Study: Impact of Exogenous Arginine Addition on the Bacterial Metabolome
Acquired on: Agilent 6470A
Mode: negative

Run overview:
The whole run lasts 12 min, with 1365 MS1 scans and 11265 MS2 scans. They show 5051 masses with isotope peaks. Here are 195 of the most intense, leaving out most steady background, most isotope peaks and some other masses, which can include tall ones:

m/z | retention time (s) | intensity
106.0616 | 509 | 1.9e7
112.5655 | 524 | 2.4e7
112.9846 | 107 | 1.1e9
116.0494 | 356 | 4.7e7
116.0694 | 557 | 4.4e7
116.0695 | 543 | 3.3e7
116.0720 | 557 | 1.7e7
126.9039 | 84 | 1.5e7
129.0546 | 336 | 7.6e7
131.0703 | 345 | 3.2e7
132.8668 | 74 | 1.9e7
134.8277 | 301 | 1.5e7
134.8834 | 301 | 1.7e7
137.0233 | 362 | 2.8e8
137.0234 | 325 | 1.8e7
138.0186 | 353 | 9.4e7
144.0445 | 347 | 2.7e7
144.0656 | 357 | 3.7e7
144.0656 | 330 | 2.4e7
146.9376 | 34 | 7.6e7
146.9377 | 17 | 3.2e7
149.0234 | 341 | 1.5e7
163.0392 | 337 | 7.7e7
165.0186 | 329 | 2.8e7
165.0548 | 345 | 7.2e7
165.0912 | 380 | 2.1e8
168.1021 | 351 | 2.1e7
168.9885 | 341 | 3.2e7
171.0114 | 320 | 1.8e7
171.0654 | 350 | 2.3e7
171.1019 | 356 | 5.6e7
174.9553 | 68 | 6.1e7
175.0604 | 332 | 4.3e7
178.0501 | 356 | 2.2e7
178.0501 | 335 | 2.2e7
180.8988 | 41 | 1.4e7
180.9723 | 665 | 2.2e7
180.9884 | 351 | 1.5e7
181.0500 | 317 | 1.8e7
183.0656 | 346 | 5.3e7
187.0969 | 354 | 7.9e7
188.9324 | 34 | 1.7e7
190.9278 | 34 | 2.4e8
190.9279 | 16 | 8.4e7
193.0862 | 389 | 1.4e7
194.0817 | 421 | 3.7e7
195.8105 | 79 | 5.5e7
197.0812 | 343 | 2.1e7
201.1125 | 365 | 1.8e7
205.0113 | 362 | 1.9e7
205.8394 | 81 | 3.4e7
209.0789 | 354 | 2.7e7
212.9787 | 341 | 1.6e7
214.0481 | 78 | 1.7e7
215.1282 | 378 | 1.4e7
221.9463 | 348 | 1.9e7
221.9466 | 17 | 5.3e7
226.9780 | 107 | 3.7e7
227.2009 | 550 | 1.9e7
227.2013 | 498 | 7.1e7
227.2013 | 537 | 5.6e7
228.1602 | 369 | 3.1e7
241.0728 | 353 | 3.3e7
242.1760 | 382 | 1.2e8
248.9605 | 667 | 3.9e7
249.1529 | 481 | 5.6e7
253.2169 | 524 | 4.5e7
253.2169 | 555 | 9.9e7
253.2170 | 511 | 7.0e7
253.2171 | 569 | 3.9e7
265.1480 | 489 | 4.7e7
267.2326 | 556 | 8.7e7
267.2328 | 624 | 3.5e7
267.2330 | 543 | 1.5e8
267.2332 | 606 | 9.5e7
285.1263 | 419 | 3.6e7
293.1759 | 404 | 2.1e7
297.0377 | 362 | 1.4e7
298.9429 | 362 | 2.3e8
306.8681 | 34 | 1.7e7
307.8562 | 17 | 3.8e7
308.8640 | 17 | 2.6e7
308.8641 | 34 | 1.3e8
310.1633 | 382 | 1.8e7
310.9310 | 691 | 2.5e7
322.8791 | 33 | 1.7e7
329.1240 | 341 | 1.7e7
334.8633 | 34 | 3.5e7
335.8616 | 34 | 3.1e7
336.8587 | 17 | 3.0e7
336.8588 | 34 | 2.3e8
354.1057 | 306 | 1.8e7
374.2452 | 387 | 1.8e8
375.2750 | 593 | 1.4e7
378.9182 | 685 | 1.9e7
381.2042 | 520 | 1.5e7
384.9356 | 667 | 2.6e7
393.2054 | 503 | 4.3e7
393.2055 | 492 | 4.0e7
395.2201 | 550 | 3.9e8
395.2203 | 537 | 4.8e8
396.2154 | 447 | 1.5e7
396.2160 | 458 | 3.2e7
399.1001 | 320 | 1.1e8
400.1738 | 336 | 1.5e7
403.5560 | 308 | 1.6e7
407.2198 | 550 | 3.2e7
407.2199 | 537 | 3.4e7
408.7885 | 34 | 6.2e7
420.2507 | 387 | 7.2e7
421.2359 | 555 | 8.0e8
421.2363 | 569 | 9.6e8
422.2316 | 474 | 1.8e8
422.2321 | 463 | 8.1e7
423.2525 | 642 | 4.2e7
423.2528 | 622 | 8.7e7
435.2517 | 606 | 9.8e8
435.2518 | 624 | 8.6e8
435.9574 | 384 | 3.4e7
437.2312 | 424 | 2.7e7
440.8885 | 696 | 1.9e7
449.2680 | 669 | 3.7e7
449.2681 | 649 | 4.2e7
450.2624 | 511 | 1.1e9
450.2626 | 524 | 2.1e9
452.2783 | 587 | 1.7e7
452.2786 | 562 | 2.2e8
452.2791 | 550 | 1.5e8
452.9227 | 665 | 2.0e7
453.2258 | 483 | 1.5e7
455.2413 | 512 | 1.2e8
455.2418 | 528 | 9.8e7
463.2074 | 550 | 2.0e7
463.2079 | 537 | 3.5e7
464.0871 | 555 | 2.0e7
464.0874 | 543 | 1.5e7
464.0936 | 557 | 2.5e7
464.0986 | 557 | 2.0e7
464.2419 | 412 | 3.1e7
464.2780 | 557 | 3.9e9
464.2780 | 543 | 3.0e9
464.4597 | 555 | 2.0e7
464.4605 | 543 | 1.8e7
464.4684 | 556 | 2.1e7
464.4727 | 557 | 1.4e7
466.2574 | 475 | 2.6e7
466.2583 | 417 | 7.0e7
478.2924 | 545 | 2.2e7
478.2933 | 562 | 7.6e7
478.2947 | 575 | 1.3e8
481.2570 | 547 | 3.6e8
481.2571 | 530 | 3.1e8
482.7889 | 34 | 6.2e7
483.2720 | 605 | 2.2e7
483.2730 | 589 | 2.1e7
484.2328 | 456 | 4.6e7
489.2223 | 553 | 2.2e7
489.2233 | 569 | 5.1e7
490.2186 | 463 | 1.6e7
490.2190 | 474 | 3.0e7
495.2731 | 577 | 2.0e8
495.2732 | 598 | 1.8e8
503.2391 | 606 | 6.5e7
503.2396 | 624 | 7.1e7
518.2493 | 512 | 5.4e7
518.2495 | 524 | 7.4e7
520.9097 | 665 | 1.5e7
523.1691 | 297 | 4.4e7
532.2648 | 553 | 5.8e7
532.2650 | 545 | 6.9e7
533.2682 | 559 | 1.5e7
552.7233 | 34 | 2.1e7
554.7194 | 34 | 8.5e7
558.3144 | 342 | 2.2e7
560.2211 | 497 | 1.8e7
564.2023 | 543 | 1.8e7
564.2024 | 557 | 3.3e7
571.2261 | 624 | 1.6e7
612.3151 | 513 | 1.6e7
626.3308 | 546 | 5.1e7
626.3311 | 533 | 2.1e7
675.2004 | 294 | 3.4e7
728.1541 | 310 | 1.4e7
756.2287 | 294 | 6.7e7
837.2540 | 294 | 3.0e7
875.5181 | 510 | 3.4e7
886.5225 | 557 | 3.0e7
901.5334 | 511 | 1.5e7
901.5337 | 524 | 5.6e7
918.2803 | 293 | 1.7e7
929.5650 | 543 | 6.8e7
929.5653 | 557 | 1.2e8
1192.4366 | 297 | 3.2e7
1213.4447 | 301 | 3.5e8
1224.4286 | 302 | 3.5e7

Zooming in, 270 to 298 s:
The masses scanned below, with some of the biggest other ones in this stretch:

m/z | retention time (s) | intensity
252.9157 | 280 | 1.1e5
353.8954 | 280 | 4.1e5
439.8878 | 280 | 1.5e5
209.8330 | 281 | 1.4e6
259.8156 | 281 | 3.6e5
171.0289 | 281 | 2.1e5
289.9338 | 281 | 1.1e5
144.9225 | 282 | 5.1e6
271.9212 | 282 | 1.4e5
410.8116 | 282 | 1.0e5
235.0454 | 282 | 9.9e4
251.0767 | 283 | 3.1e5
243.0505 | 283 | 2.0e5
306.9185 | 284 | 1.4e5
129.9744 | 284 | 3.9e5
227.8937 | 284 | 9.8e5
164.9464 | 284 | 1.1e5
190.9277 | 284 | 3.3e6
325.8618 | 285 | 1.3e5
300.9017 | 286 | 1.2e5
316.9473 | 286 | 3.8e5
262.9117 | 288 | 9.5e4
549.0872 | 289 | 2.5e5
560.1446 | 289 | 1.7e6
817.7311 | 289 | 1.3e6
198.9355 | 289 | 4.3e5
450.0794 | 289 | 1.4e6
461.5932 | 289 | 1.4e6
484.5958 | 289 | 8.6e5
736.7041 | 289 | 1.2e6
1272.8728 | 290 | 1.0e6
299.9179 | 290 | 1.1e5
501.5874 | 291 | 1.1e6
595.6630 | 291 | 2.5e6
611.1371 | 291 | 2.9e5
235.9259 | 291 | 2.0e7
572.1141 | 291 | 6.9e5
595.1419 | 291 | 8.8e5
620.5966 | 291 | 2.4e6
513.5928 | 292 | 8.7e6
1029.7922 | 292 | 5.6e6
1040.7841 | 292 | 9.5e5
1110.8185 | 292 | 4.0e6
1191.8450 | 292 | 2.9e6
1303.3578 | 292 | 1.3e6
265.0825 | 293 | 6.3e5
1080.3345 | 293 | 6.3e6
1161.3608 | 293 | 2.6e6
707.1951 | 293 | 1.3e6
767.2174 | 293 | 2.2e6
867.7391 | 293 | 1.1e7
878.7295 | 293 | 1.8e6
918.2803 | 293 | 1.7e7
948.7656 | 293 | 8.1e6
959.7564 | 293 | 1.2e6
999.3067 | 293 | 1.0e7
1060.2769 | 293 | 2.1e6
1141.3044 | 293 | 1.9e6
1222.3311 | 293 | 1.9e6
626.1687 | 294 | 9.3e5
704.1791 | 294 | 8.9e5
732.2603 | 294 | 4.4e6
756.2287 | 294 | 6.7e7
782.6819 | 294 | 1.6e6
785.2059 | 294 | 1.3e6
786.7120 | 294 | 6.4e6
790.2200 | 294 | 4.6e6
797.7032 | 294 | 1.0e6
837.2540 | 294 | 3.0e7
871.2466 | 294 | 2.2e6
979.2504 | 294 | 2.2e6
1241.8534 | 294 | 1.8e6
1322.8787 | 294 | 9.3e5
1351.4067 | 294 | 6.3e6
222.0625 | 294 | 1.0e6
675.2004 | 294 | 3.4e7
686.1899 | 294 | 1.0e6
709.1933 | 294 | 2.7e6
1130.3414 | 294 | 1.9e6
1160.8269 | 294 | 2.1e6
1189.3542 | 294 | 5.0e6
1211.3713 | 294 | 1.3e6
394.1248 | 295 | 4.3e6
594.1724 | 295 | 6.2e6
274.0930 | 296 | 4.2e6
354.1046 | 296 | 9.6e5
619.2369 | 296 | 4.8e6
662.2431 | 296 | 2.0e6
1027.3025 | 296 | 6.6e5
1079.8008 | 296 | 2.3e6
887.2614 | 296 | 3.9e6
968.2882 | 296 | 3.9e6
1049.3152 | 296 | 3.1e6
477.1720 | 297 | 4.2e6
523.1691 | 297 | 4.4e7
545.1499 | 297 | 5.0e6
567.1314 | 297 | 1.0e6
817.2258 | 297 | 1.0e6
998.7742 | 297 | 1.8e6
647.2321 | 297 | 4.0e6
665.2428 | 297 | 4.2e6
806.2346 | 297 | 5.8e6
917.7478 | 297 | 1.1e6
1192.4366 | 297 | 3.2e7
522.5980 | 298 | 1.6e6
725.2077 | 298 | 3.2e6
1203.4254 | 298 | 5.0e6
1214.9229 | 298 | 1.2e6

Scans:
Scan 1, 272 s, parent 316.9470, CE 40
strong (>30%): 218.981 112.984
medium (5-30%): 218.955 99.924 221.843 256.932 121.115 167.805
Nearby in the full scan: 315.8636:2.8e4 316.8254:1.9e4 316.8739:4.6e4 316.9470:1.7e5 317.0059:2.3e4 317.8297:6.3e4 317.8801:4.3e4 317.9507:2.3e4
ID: Likely inorganic or metal-containing ion.

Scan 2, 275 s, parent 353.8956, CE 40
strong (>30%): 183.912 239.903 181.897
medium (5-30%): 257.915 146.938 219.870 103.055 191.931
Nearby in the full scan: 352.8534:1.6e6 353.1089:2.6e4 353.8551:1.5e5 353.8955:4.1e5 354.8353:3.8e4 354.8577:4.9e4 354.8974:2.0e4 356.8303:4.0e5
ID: Likely inorganic or metal-containing ion.

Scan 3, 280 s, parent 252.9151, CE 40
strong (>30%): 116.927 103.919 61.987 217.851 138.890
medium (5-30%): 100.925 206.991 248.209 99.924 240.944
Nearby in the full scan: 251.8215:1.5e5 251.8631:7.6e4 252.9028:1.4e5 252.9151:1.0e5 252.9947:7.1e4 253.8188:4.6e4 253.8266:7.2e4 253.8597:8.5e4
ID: Likely inorganic or metal-containing ion. The spectrum may be mixed.

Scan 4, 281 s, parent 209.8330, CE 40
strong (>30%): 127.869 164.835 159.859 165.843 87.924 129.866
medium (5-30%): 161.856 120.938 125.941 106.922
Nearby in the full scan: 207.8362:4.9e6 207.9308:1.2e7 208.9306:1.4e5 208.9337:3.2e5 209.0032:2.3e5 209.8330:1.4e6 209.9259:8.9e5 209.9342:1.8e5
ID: Likely inorganic or metal-containing ion.

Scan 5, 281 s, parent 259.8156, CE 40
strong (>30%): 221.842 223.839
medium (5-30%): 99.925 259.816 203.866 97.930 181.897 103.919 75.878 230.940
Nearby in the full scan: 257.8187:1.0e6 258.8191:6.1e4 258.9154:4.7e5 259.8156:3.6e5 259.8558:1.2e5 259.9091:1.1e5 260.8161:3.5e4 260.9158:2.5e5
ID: Likely inorganic or metal-containing ion.

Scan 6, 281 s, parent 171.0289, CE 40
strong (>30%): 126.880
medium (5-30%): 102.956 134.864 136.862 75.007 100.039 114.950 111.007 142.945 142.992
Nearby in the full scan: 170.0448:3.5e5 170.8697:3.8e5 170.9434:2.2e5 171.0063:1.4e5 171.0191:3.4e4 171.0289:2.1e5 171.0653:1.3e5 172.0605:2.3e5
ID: Formula: undetermined. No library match. The spectrum may be mixed.

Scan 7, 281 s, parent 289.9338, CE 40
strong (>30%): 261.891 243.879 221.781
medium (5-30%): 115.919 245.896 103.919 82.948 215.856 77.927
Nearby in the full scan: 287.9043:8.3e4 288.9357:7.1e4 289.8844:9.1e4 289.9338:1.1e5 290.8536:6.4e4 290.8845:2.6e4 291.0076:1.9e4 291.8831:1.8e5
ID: Likely inorganic or metal-containing ion.

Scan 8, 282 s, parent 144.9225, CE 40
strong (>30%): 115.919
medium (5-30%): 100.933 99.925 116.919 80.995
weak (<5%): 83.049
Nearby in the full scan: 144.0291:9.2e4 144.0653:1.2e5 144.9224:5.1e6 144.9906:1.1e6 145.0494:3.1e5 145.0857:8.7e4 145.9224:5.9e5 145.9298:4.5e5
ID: Likely iron adduct ion: FeC2HO4-.

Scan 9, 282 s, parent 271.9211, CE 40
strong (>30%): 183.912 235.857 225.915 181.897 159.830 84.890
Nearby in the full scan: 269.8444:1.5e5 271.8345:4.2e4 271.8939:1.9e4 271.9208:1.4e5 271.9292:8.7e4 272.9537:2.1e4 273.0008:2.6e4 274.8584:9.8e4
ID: Likely inorganic or metal-containing ion. The spectrum may be mixed.

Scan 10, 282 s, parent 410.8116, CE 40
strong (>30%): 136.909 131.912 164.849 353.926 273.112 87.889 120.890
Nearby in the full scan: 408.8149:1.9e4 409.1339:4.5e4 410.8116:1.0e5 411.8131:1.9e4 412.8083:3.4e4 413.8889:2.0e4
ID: Likely inorganic or metal-containing ion.

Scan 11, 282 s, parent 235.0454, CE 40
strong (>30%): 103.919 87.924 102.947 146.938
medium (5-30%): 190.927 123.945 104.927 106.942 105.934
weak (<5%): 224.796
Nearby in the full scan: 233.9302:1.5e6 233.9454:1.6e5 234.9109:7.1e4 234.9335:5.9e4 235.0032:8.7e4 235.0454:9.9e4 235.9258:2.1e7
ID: Likely inorganic or metal-containing ion. The spectrum may be mixed.

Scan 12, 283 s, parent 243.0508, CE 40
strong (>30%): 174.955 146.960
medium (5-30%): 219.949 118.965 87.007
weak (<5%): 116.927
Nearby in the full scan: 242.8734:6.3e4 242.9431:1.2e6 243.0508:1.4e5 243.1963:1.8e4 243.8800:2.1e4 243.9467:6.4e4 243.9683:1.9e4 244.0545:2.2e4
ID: Likely inorganic or metal-containing ion. The spectrum may be mixed.

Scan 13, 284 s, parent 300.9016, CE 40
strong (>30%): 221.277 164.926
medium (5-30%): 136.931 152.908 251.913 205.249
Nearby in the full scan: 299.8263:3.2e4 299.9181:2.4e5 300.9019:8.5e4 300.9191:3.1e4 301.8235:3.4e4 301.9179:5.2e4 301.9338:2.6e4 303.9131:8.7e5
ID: Likely inorganic or metal-containing ion.

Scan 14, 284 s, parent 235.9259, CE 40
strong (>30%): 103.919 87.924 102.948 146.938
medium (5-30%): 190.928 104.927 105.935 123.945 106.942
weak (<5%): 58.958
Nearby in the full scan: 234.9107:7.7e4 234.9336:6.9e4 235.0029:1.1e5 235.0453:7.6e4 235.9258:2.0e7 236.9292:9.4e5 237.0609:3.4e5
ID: Likely inorganic or metal-containing ion.

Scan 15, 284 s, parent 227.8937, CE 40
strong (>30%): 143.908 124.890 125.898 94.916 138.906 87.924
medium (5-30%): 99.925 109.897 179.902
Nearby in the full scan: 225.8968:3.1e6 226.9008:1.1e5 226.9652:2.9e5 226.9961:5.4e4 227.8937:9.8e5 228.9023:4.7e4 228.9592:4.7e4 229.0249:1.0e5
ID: Likely inorganic or metal-containing ion.

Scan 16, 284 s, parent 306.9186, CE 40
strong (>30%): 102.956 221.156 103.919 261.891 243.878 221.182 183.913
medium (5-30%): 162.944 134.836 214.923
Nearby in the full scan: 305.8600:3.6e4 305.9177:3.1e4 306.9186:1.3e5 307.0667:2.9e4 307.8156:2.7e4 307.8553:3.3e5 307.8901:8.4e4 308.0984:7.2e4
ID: Likely inorganic or metal-containing ion.

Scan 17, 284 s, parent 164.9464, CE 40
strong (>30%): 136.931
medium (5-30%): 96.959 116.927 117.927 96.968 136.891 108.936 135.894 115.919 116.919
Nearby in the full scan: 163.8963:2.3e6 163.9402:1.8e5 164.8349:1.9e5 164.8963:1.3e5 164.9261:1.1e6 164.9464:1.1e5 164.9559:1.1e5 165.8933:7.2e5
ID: Likely inorganic or metal-containing ion. The spectrum may be mixed.

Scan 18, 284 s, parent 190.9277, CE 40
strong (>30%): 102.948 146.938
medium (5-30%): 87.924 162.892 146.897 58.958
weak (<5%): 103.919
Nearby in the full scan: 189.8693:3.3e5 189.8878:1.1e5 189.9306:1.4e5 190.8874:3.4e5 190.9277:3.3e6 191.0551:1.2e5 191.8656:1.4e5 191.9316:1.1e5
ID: Likely inorganic or metal-containing ion.

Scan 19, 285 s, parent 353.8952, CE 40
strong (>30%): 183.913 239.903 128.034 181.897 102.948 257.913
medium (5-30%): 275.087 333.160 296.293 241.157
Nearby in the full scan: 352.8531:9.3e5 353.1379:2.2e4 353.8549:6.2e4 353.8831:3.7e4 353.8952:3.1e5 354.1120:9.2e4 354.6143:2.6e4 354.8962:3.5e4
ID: Likely inorganic or metal-containing ion.

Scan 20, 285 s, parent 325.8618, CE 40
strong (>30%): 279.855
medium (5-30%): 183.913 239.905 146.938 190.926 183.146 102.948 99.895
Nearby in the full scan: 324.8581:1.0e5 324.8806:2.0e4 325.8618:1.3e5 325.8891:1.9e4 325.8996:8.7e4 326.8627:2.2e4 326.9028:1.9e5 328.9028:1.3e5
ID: Likely inorganic or metal-containing ion.

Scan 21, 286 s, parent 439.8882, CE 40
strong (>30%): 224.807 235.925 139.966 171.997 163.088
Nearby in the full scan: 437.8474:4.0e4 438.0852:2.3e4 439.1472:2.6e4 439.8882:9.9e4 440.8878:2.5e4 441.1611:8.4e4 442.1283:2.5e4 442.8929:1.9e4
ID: Likely inorganic or metal-containing ion.

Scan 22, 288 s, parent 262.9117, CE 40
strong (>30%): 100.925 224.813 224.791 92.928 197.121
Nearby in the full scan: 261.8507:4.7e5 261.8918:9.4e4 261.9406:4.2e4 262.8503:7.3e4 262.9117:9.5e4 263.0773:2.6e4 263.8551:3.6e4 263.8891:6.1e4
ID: Likely inorganic or metal-containing ion. The spectrum may be mixed.

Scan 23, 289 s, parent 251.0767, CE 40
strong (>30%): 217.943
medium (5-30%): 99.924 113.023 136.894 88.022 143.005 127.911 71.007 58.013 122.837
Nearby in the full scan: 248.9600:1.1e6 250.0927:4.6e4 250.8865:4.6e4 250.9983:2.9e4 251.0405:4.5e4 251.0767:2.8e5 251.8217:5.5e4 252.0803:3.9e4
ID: Likely inorganic or metal-containing ion. A better scan would help confirm this.

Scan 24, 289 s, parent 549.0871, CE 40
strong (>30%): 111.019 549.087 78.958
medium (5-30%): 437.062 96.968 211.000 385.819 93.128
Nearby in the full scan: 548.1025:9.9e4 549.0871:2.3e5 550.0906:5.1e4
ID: Ion formula C18H22N4O14P-; adduct and structure open.
Peak formulas, by exact mass: m/z 549.087 precursor; m/z 111.019 C4H3N2O2-; m/z 96.968 H2O4P-; m/z 78.958 O3P-

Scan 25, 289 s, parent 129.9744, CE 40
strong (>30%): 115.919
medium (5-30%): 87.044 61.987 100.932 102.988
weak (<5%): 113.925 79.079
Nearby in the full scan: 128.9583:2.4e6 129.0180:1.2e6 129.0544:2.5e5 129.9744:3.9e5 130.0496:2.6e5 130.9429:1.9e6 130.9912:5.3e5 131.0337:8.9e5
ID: Likely inorganic or metal-containing ion. The spectrum may be mixed.

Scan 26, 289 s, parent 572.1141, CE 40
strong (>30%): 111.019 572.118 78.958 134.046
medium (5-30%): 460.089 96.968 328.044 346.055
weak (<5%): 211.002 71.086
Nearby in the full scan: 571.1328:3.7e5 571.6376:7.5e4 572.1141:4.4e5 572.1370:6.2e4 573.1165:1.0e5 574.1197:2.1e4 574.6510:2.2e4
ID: Likely formula C19H24N7O12P ([M-H]-, ion C19H23N7O12P-).
Possible structures for C19H24N7O12P [M-H]- (probability): 0.18 Nc1ncnc2c1ncn2C1OC(CO)C(OP(=O)(O)OCC2OC(n3ccc(=O)[nH]c3=O)C(O)C2O)C1O; 0.16 Uridylyladenosine, Nc1ncnc2c1ncn2C1OC(COP(=O)(O)OC2C(CO)OC(n3ccc(=O)[nH]c3=O)C2O)C(O)C1O; 0.08 Nc1ncnc2c1ncn2C1OC(COP(=O)(O)OC2C(O)C(CO)OC2n2ccc(O)nc2=O)C(O)C1O; 0.58 not listed
Peak formulas, by exact mass: m/z 572.118 precursor; m/z 111.019 C4H3N2O2-; m/z 96.968 H2O4P-; m/z 78.958 O3P-; m/z 71.086 C5H11-

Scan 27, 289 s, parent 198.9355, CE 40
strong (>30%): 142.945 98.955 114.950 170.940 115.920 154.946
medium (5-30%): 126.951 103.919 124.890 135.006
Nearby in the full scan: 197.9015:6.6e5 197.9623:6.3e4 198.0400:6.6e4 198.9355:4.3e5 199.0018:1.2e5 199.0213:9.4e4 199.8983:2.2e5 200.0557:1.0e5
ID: Likely inorganic or metal-containing ion. The spectrum may be mixed.

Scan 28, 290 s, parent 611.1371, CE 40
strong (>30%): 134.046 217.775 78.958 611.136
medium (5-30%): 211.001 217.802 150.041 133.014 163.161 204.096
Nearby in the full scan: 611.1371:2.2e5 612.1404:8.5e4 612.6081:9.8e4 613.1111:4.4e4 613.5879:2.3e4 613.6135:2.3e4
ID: Tentatively Nc1nc2c(ncn2C2OC(CO)C(O)C2OP(=O)(O)OCC2OC(n3cnc4c(N)ncnc43)C(O)C2O)c(=O)[nH]1 or a related isomer (C20H25N10O11P, [M-H]-).
Possible structures for C20H25N10O11P [M-H]- (probability): 0.16 Nc1nc2c(ncn2C2OC(CO)C(O)C2OP(=O)(O)OCC2OC(n3cnc4c(N)ncnc43)C(O)C2O)c(=O)[nH]1; 0.16 Nc1nc2c(ncn2C2OC(COP(=O)(O)OC3C(CO)OC(n4cnc5c(N)ncnc54)C3O)C(O)C2O)c(=O)[nH]1; 0.08 Nc1nc2c(ncn2C2OC(CO)C(OP(=O)(O)OCC3OC(n4cnc5c(N)ncnc54)C(O)C3O)C2O)c(=O)[nH]1; 0.60 not listed
Peak formulas, by exact mass: m/z 611.136 precursor; m/z 78.958 O3P-

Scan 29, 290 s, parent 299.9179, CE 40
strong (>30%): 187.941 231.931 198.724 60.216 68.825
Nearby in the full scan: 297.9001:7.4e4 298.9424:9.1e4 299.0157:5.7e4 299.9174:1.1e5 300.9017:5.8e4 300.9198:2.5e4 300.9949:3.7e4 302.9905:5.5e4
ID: Likely inorganic or metal-containing ion. A better scan would help confirm this.

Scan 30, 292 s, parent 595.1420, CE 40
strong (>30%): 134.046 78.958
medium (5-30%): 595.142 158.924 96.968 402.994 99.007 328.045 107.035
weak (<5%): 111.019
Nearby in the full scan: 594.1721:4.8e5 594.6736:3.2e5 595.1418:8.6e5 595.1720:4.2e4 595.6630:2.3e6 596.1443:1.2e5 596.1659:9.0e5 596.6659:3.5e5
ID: Tentatively Nc1ncnc2c1ncn2C1OC(COP(=O)(O)OC2C(CO)OC(n3cnc4c(N)ncnc43)C2O)C(O)C1O or a related isomer (C20H25N10O10P, [M-H]-). Class: Purine nucleotides. A better scan would help confirm this. The spectrum may be mixed.
Possible structures for C20H25N10O10P [M-H]- (probability): 0.37 Nc1ncnc2c1ncn2C1OC(COP(=O)(O)OC2C(CO)OC(n3cnc4c(N)ncnc43)C2O)C(O)C1O; 0.08 Nc1ncnc2c1ncn2C1OC(COP(=O)(O)OCC2OC(n3cnc4c(N)ncnc43)C(O)C2O)C(O)C1O; 0.08 Nc1ncnc2c1ncn2C1OC(COP(=O)(O)OC2C(O)C(CO)OC2n2cnc3c(N)ncnc32)C(O)C1O; 0.05 COC1OC(n2cnc3c(N)ncnc32)C(O)C1OP(=O)(O)OCC1OC(n2cnc3c(N)ncnc32)C(O)C1O; 0.42 not listed
Peak formulas, by exact mass: m/z 595.142 precursor; m/z 111.019 C4H3N2O2-; m/z 99.007 C4H3O3-; m/z 96.968 H2O4P-; m/z 78.958 O3P-

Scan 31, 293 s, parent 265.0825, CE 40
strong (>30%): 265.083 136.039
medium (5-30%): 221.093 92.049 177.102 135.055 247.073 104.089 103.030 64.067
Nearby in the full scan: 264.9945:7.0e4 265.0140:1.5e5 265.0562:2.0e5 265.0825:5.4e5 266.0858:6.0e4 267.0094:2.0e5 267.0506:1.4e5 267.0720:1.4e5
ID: Likely Aminobenzoyl-glutamate, Nc1ccc(C(=O)NC(CCC(=O)O)C(=O)O)cc1 (C12H14N2O5, [M-H]-).
Possible structures for C12H14N2O5 [M-H]- (probability): 0.89 Aminobenzoyl-glutamate, Nc1ccc(C(=O)NC(CCC(=O)O)C(=O)O)cc1; 0.05 2-[(3-aminobenzoyl)amino]pentanedioic acid, Nc1cccc(C(=O)NC(CCC(=O)O)C(=O)O)c1; 0.06 not listed
Peak formulas, by exact mass: m/z 265.083 precursor; m/z 247.073 C12H11N2O4-; m/z 221.093 C11H13N2O3-; m/z 177.102 C10H13N2O-; m/z 136.039 C7H6NO2-; m/z 135.055 C7H7N2O- (*NC(=O)c1ccc(N)cc1); m/z 92.049 C6H6N- (*c1ccc(N)cc1)

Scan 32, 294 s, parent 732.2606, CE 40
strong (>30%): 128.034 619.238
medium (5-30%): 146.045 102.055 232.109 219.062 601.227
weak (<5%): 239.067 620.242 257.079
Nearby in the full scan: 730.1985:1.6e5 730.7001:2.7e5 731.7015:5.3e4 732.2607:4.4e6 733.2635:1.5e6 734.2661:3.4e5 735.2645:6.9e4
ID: Formula: undetermined. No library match.

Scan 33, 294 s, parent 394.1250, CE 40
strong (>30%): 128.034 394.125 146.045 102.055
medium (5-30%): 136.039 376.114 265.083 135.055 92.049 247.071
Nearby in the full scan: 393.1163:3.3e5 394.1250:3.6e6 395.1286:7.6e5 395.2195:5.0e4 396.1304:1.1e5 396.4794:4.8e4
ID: Likely formula C17H21N3O8 ([M-H]-, ion C17H20N3O8-). Class: Carboxylic acids and derivatives.
Possible structures for C17H21N3O8 [M-H]- (probability): 0.08 Nc1ccc(C(=O)NC(CCC(=O)O)C(=O)NC(CCC(=O)O)C(=O)O)cc1; 0.07 Nc1ccc(C(=O)NC(CCC(=O)NC(CCC(=O)O)C(=O)O)C(=O)O)cc1 (in silico); 0.85 not listed
Peak formulas, by exact mass: m/z 394.125 precursor; m/z 376.114 C17H18N3O7-; m/z 265.083 C12H13N2O5-; m/z 247.071 C12H11N2O4-; m/z 146.045 C5H8NO4-; m/z 136.039 C7H6NO2-; m/z 135.055 C7H7N2O-; m/z 128.034 C5H6NO3-; m/z 102.055 C4H8NO2-; m/z 92.049 C6H6N-

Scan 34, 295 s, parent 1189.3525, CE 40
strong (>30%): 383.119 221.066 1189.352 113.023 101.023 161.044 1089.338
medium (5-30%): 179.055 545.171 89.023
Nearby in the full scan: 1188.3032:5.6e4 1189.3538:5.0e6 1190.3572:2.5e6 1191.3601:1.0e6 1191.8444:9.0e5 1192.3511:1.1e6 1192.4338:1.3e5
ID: Formula: undetermined. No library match.

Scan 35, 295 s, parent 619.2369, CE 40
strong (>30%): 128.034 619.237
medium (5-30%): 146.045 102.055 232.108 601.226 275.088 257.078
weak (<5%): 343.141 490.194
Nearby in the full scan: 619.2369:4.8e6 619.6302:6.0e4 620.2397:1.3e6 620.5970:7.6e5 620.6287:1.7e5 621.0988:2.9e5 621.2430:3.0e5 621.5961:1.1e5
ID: Formula candidates: C26H39N2O15- 0.13. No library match.

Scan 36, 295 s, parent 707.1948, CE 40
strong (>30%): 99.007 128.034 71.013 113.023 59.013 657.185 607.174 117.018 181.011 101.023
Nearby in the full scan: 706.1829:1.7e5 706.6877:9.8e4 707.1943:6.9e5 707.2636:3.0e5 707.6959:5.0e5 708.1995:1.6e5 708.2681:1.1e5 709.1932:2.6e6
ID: Formula: undetermined. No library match. The spectrum may be mixed.

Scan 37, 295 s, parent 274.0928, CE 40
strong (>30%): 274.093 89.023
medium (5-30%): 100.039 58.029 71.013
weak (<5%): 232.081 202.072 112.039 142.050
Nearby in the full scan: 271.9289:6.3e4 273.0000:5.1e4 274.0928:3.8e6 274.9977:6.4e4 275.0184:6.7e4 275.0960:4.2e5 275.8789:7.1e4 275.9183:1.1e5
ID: Ion formula C11H16NO7-; adduct and structure open.
Peak formulas, by exact mass: m/z 274.093 precursor; m/z 232.081 C9H14NO6-; m/z 202.072 C8H12NO5-; m/z 112.039 C5H6NO2-; m/z 100.039 C4H6NO2-; m/z 89.023 C3H5O3-; m/z 71.013 C3H3O2-; m/z 58.029 C2H4NO-

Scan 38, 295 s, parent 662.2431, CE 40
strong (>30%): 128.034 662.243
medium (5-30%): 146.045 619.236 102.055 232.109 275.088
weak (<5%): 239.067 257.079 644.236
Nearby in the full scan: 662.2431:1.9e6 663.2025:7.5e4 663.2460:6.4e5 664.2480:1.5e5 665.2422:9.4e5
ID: Best formula C31H36F3N5O8 as [M-H]-; not identified further.
Peak formulas, by exact mass: m/z 662.243 precursor; m/z 619.236 C30H34F3N4O7-; m/z 146.045 C5H8NO4-; m/z 128.034 C5H6NO3-; m/z 102.055 C4H8NO2-

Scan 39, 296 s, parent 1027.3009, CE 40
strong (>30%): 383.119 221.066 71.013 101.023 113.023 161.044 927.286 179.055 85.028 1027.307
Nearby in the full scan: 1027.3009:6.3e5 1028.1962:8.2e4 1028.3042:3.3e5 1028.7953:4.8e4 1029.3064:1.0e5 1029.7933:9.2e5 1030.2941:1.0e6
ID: Formula: undetermined. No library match.

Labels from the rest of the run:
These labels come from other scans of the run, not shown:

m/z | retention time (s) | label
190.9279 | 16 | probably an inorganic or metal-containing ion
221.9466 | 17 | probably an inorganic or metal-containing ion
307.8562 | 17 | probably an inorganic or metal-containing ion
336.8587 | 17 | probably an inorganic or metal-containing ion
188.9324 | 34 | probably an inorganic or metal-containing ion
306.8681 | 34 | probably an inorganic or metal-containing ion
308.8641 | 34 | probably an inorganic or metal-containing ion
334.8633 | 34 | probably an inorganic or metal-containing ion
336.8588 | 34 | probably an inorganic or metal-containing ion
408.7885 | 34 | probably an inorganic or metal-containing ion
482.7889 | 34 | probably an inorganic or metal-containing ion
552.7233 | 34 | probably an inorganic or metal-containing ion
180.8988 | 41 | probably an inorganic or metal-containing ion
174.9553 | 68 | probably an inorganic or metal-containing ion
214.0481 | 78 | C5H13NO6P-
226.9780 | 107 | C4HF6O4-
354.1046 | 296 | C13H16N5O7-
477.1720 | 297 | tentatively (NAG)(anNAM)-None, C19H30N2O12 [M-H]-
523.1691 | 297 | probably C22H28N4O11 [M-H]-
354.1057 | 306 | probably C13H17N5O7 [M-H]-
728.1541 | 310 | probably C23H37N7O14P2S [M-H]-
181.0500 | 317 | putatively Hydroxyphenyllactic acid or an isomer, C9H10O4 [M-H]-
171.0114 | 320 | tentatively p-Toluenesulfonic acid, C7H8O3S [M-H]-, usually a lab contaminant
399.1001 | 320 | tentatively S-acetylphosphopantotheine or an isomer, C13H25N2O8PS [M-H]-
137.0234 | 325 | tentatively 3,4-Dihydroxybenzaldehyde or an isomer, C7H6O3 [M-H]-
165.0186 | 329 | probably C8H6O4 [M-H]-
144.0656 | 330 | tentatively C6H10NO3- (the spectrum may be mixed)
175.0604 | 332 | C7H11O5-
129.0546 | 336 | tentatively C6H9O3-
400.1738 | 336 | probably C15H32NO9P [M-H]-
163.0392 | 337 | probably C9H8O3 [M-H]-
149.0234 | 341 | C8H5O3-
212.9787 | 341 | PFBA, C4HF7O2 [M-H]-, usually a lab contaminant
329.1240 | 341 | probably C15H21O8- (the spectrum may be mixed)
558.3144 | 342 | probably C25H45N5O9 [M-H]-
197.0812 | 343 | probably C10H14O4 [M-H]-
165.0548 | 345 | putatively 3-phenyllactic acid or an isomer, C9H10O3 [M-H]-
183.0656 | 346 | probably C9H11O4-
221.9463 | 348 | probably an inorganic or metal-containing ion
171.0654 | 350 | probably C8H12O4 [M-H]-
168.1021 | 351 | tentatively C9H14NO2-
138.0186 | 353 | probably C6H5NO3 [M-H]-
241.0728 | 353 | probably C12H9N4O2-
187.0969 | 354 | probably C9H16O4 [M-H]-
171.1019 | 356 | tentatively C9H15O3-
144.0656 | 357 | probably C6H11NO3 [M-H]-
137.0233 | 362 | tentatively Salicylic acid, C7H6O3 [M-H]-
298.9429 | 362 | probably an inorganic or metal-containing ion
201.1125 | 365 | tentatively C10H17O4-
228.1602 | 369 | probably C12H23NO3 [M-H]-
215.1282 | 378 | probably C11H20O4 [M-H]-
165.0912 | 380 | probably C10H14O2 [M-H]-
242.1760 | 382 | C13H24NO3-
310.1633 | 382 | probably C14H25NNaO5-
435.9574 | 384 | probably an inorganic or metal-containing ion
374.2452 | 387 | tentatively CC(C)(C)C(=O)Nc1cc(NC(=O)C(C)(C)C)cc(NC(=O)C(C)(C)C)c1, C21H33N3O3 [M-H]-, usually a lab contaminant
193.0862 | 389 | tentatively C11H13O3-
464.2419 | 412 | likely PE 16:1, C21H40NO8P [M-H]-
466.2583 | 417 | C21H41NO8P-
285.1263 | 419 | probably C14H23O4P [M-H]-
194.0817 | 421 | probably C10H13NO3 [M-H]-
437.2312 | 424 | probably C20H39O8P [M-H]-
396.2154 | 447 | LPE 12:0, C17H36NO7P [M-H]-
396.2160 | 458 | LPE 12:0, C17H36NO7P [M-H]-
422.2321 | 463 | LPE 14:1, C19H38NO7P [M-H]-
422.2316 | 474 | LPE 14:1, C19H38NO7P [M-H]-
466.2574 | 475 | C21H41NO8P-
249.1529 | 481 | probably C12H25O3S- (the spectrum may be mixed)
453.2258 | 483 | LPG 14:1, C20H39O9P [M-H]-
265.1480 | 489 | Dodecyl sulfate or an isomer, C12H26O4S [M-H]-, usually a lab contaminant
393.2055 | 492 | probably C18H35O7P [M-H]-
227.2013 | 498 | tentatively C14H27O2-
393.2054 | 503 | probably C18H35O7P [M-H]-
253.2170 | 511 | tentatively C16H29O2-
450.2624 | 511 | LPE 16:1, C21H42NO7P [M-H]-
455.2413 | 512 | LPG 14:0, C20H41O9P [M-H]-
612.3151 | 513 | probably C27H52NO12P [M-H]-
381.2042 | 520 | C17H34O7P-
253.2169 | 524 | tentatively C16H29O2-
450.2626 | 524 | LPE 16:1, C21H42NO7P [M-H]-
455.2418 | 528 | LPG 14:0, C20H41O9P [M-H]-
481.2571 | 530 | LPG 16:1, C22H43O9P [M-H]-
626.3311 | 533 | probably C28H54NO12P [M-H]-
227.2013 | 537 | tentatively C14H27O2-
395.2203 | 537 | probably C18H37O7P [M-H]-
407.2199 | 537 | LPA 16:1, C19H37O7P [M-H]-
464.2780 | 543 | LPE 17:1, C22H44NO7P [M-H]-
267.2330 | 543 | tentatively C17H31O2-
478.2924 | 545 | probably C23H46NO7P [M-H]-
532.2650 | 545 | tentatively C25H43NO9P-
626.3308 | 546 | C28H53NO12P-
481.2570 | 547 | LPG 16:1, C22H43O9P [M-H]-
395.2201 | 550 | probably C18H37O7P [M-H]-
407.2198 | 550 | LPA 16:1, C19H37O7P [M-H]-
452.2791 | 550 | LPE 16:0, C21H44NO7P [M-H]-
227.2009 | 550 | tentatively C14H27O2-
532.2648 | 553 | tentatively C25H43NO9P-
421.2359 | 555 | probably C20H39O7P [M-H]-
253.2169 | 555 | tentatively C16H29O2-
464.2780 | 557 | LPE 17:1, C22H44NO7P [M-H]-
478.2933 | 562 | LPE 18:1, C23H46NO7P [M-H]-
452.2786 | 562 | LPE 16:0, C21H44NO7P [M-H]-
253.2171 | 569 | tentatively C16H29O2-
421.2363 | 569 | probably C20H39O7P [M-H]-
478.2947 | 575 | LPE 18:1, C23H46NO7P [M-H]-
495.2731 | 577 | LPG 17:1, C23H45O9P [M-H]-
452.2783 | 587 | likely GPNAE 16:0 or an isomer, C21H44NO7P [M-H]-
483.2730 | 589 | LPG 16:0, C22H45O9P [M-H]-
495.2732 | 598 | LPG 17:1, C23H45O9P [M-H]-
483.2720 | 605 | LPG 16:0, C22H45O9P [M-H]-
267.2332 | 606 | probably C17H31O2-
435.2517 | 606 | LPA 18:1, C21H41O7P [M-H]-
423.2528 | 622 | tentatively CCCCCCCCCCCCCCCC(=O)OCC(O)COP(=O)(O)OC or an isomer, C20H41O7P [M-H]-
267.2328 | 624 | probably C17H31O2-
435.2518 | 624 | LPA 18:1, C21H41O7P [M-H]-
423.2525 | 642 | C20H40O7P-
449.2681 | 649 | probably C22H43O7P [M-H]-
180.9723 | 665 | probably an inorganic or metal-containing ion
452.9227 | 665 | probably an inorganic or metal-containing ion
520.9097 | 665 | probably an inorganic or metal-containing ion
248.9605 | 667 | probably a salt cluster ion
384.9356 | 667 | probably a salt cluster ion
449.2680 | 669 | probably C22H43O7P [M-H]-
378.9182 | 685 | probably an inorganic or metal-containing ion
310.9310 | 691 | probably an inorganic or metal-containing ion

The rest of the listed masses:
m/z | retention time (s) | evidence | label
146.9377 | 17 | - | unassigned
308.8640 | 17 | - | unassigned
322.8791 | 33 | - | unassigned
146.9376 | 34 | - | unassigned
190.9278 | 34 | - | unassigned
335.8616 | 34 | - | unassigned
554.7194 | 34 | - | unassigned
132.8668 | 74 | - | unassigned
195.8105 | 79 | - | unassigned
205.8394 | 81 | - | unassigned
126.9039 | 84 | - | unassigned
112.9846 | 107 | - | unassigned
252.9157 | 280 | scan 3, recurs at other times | probably an inorganic or metal-containing ion (perhaps background, or a peak's tail)
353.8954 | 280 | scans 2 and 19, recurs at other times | probably an inorganic or metal-containing ion (perhaps background, or a peak's tail)
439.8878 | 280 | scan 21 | probably an inorganic or metal-containing ion
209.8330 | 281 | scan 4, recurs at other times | probably an inorganic or metal-containing ion (perhaps background, or a peak's tail)
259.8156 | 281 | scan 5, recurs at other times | probably an inorganic or metal-containing ion (perhaps background, or a peak's tail)
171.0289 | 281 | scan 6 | unassigned
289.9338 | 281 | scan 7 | probably an inorganic or metal-containing ion
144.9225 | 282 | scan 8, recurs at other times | probably an iron adduct ion (perhaps background, or a peak's tail)
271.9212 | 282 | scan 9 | probably an inorganic or metal-containing ion
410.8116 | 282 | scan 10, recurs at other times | probably an inorganic or metal-containing ion (perhaps background, or a peak's tail)
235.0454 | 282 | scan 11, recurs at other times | probably an inorganic or metal-containing ion (perhaps background, or a peak's tail)
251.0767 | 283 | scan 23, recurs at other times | probably an inorganic or metal-containing ion (perhaps background, or a peak's tail)
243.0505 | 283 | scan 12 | probably an inorganic or metal-containing ion
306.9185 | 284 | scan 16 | probably an inorganic or metal-containing ion
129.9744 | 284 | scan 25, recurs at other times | probably an inorganic or metal-containing ion (perhaps background, or a peak's tail)
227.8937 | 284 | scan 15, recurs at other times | probably an inorganic or metal-containing ion (perhaps background, or a peak's tail)
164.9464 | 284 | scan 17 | probably an inorganic or metal-containing ion
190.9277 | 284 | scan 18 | probably an inorganic or metal-containing ion
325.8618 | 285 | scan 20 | probably an inorganic or metal-containing ion
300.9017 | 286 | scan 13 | probably an inorganic or metal-containing ion
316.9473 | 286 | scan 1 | probably an inorganic or metal-containing ion
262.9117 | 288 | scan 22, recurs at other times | probably an inorganic or metal-containing ion (perhaps background, or a peak's tail)
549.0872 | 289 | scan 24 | C18H22N4O14P-
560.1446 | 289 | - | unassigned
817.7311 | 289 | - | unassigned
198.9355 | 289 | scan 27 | probably an inorganic or metal-containing ion
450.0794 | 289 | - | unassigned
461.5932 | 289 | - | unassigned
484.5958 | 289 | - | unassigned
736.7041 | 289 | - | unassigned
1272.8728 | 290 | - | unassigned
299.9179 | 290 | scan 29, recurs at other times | probably an inorganic or metal-containing ion (perhaps background, or a peak's tail)
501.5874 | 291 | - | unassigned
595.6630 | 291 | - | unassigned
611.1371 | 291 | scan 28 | tentatively Nc1nc2c(ncn2C2OC(CO)C(O)C2OP(=O)(O)OCC2OC(n3cnc4c(N)ncnc43)C(O)C2O)c(=O)[nH]1 or an isomer, C20H25N10O11P [M-H]-
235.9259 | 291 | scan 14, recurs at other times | probably an inorganic or metal-containing ion (perhaps background, or a peak's tail)
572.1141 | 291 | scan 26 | probably C19H24N7O12P [M-H]-
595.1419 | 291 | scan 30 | tentatively Nc1ncnc2c1ncn2C1OC(COP(=O)(O)OC2C(CO)OC(n3cnc4c(N)ncnc43)C2O)C(O)C1O or an isomer, C20H25N10O10P [M-H]- (the spectrum may be mixed)
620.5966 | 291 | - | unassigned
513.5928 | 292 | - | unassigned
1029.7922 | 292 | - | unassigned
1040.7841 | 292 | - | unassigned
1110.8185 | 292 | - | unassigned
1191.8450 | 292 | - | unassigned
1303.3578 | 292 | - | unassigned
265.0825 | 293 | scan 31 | likely Aminobenzoyl-glutamate, C12H14N2O5 [M-H]-
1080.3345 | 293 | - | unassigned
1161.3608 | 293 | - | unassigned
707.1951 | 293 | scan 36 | unassigned
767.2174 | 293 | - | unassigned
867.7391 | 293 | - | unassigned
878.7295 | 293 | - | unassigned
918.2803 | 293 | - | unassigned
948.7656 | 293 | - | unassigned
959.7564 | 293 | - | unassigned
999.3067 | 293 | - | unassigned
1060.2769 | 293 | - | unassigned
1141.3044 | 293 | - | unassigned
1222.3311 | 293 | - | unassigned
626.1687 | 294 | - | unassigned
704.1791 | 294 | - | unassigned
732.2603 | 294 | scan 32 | unassigned
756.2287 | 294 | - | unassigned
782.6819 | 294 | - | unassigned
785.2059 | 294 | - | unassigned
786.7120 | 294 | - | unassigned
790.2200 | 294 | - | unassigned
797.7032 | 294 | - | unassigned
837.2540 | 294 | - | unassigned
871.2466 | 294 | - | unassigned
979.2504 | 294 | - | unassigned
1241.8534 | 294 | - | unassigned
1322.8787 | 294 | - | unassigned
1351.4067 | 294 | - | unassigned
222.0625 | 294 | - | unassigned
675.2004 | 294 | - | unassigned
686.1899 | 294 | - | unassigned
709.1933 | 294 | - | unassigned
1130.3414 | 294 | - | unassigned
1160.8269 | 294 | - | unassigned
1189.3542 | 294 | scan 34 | unassigned
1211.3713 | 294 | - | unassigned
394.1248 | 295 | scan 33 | probably C17H21N3O8 [M-H]-
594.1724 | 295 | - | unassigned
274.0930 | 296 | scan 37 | C11H16NO7-
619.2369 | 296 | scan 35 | unassigned
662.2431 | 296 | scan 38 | probably C31H36F3N5O8 [M-H]-
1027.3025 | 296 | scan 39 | unassigned
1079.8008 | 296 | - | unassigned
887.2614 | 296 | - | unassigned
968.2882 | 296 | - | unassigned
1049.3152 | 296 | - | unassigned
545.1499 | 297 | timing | probably [M+Na-2H]- of the molecule that gives 523.1691 (C22H28N4O11)
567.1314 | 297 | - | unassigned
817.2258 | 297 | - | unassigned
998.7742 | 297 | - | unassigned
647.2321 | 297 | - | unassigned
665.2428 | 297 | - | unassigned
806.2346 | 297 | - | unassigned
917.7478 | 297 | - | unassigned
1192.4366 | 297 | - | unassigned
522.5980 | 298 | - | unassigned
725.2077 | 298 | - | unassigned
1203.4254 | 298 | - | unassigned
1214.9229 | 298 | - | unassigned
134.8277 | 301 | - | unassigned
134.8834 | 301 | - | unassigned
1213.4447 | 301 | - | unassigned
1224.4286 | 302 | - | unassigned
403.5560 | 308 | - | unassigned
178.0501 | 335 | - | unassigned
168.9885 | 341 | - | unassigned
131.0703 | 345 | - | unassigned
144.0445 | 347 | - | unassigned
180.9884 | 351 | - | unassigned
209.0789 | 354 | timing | probably [M+Na-2H]- of the molecule that gives 187.0969 (C9H16O4)
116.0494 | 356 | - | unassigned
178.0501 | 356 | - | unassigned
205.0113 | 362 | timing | probably [M-H+HCOONa]- of the molecule that gives 137.0233 (tentatively Salicylic acid)
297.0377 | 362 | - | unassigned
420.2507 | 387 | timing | probably [M+HCOO]- of the molecule that gives 374.2452 (C21H33N3O3), usually a lab contaminant
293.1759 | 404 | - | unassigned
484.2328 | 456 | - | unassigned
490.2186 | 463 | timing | probably [M-H+HCOONa]- of the molecule that gives 422.2321 (LPE 14:1)
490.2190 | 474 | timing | probably [M-H+HCOONa]- of the molecule that gives 422.2316 (LPE 14:1)
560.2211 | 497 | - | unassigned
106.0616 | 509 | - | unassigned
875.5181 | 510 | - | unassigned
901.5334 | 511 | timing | probably [2M-H]- of the molecule that gives 450.2624 (LPE 16:1)
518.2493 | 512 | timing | probably [M-H+HCOONa]- of the molecule that gives 450.2624 (LPE 16:1)
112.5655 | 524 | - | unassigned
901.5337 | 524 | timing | probably [2M-H]- of the molecule that gives 450.2626 (LPE 16:1)
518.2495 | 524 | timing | probably [M-H+HCOONa]- of the molecule that gives 450.2626 (LPE 16:1)
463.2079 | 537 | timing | probably [M-H+HCOONa]- of the molecule that gives 395.2203 (C18H37O7P)
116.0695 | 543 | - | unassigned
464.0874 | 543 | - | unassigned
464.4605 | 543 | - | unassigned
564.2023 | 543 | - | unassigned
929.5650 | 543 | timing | probably [2M-H]- of the molecule that gives 464.2780 (LPE 17:1)
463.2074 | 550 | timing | probably [M-H+HCOONa]- of the molecule that gives 395.2201 (C18H37O7P)
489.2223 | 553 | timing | probably [M-H+HCOONa]- of the molecule that gives 421.2359 (C20H39O7P)
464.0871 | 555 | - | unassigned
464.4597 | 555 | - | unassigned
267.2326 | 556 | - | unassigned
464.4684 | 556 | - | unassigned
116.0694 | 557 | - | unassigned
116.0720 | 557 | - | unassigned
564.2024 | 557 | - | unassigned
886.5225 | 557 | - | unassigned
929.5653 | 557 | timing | probably [2M-H]- of the molecule that gives 464.2780 (LPE 17:1)
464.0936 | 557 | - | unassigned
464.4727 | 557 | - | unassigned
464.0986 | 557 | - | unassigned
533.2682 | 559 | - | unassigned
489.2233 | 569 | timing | probably [M-H+HCOONa]- of the molecule that gives 421.2363 (C20H39O7P)
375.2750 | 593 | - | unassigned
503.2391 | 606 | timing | probably [M-H+HCOONa]- of the molecule that gives 435.2517 (LPA 18:1)
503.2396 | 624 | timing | probably [M-H+HCOONa]- of the molecule that gives 435.2518 (LPA 18:1)
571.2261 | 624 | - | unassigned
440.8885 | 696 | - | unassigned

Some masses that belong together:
- At 297 s, 2 masses probably come from one molecule, C22H28N4O11: 523.1691 [M-H]- and 545.1499 [M+Na-2H]-.
- At 354 s, 2 masses probably come from one molecule, C9H16O4: 187.0969 [M-H]- and 209.0789 [M+Na-2H]-.
- At 362 s, 2 masses probably come from one molecule, tentatively Salicylic acid (C7H6O3): 137.0233 [M-H]- and 205.0113 [M-H+HCOONa]-.
- At 387 s, 2 masses probably come from one molecule, tentatively CC(C)(C)C(=O)Nc1cc(NC(=O)C(C)(C)C)cc(NC(=O)C(C)(C)C)c1 (C21H33N3O3), usually a lab contaminant: 374.2452 [M-H]- and 420.2507 [M+HCOO]-.
- At 463 s, 2 masses probably come from one molecule, LPE 14:1 (C19H38NO7P): 422.2321 [M-H]- and 490.2186 [M-H+HCOONa]-.
- At 474 s, 2 masses probably come from one molecule, LPE 14:1 (C19H38NO7P): 422.2316 [M-H]- and 490.2190 [M-H+HCOONa]-.
- At 511 s, 3 masses probably come from one molecule, LPE 16:1 (C21H42NO7P): 450.2624 [M-H]-, 518.2493 [M-H+HCOONa]- and 901.5334 [2M-H]-.
- At 524 s, 3 masses probably come from one molecule, LPE 16:1 (C21H42NO7P): 450.2626 [M-H]-, 518.2495 [M-H+HCOONa]- and 901.5337 [2M-H]-.
- At 537 s, 2 masses probably come from one molecule, C18H37O7P: 395.2203 [M-H]- and 463.2079 [M-H+HCOONa]-.
- At 543 s, 2 masses probably come from one molecule, LPE 17:1 (C22H44NO7P): 464.2780 [M-H]- and 929.5650 [2M-H]-.
- At 550 s, 2 masses probably come from one molecule, C18H37O7P: 395.2201 [M-H]- and 463.2074 [M-H+HCOONa]-.
- At 555 s, 2 masses probably come from one molecule, C20H39O7P: 421.2359 [M-H]- and 489.2223 [M-H+HCOONa]-.
- At 557 s, 2 masses probably come from one molecule, LPE 17:1 (C22H44NO7P): 464.2780 [M-H]- and 929.5653 [2M-H]-.
- At 569 s, 2 masses probably come from one molecule, C20H39O7P: 421.2363 [M-H]- and 489.2233 [M-H+HCOONa]-.
- At 606 s, 2 masses probably come from one molecule, LPA 18:1 (C21H41O7P): 435.2517 [M-H]- and 503.2391 [M-H+HCOONa]-.
- At 624 s, 2 masses probably come from one molecule, LPA 18:1 (C21H41O7P): 435.2518 [M-H]- and 503.2396 [M-H+HCOONa]-.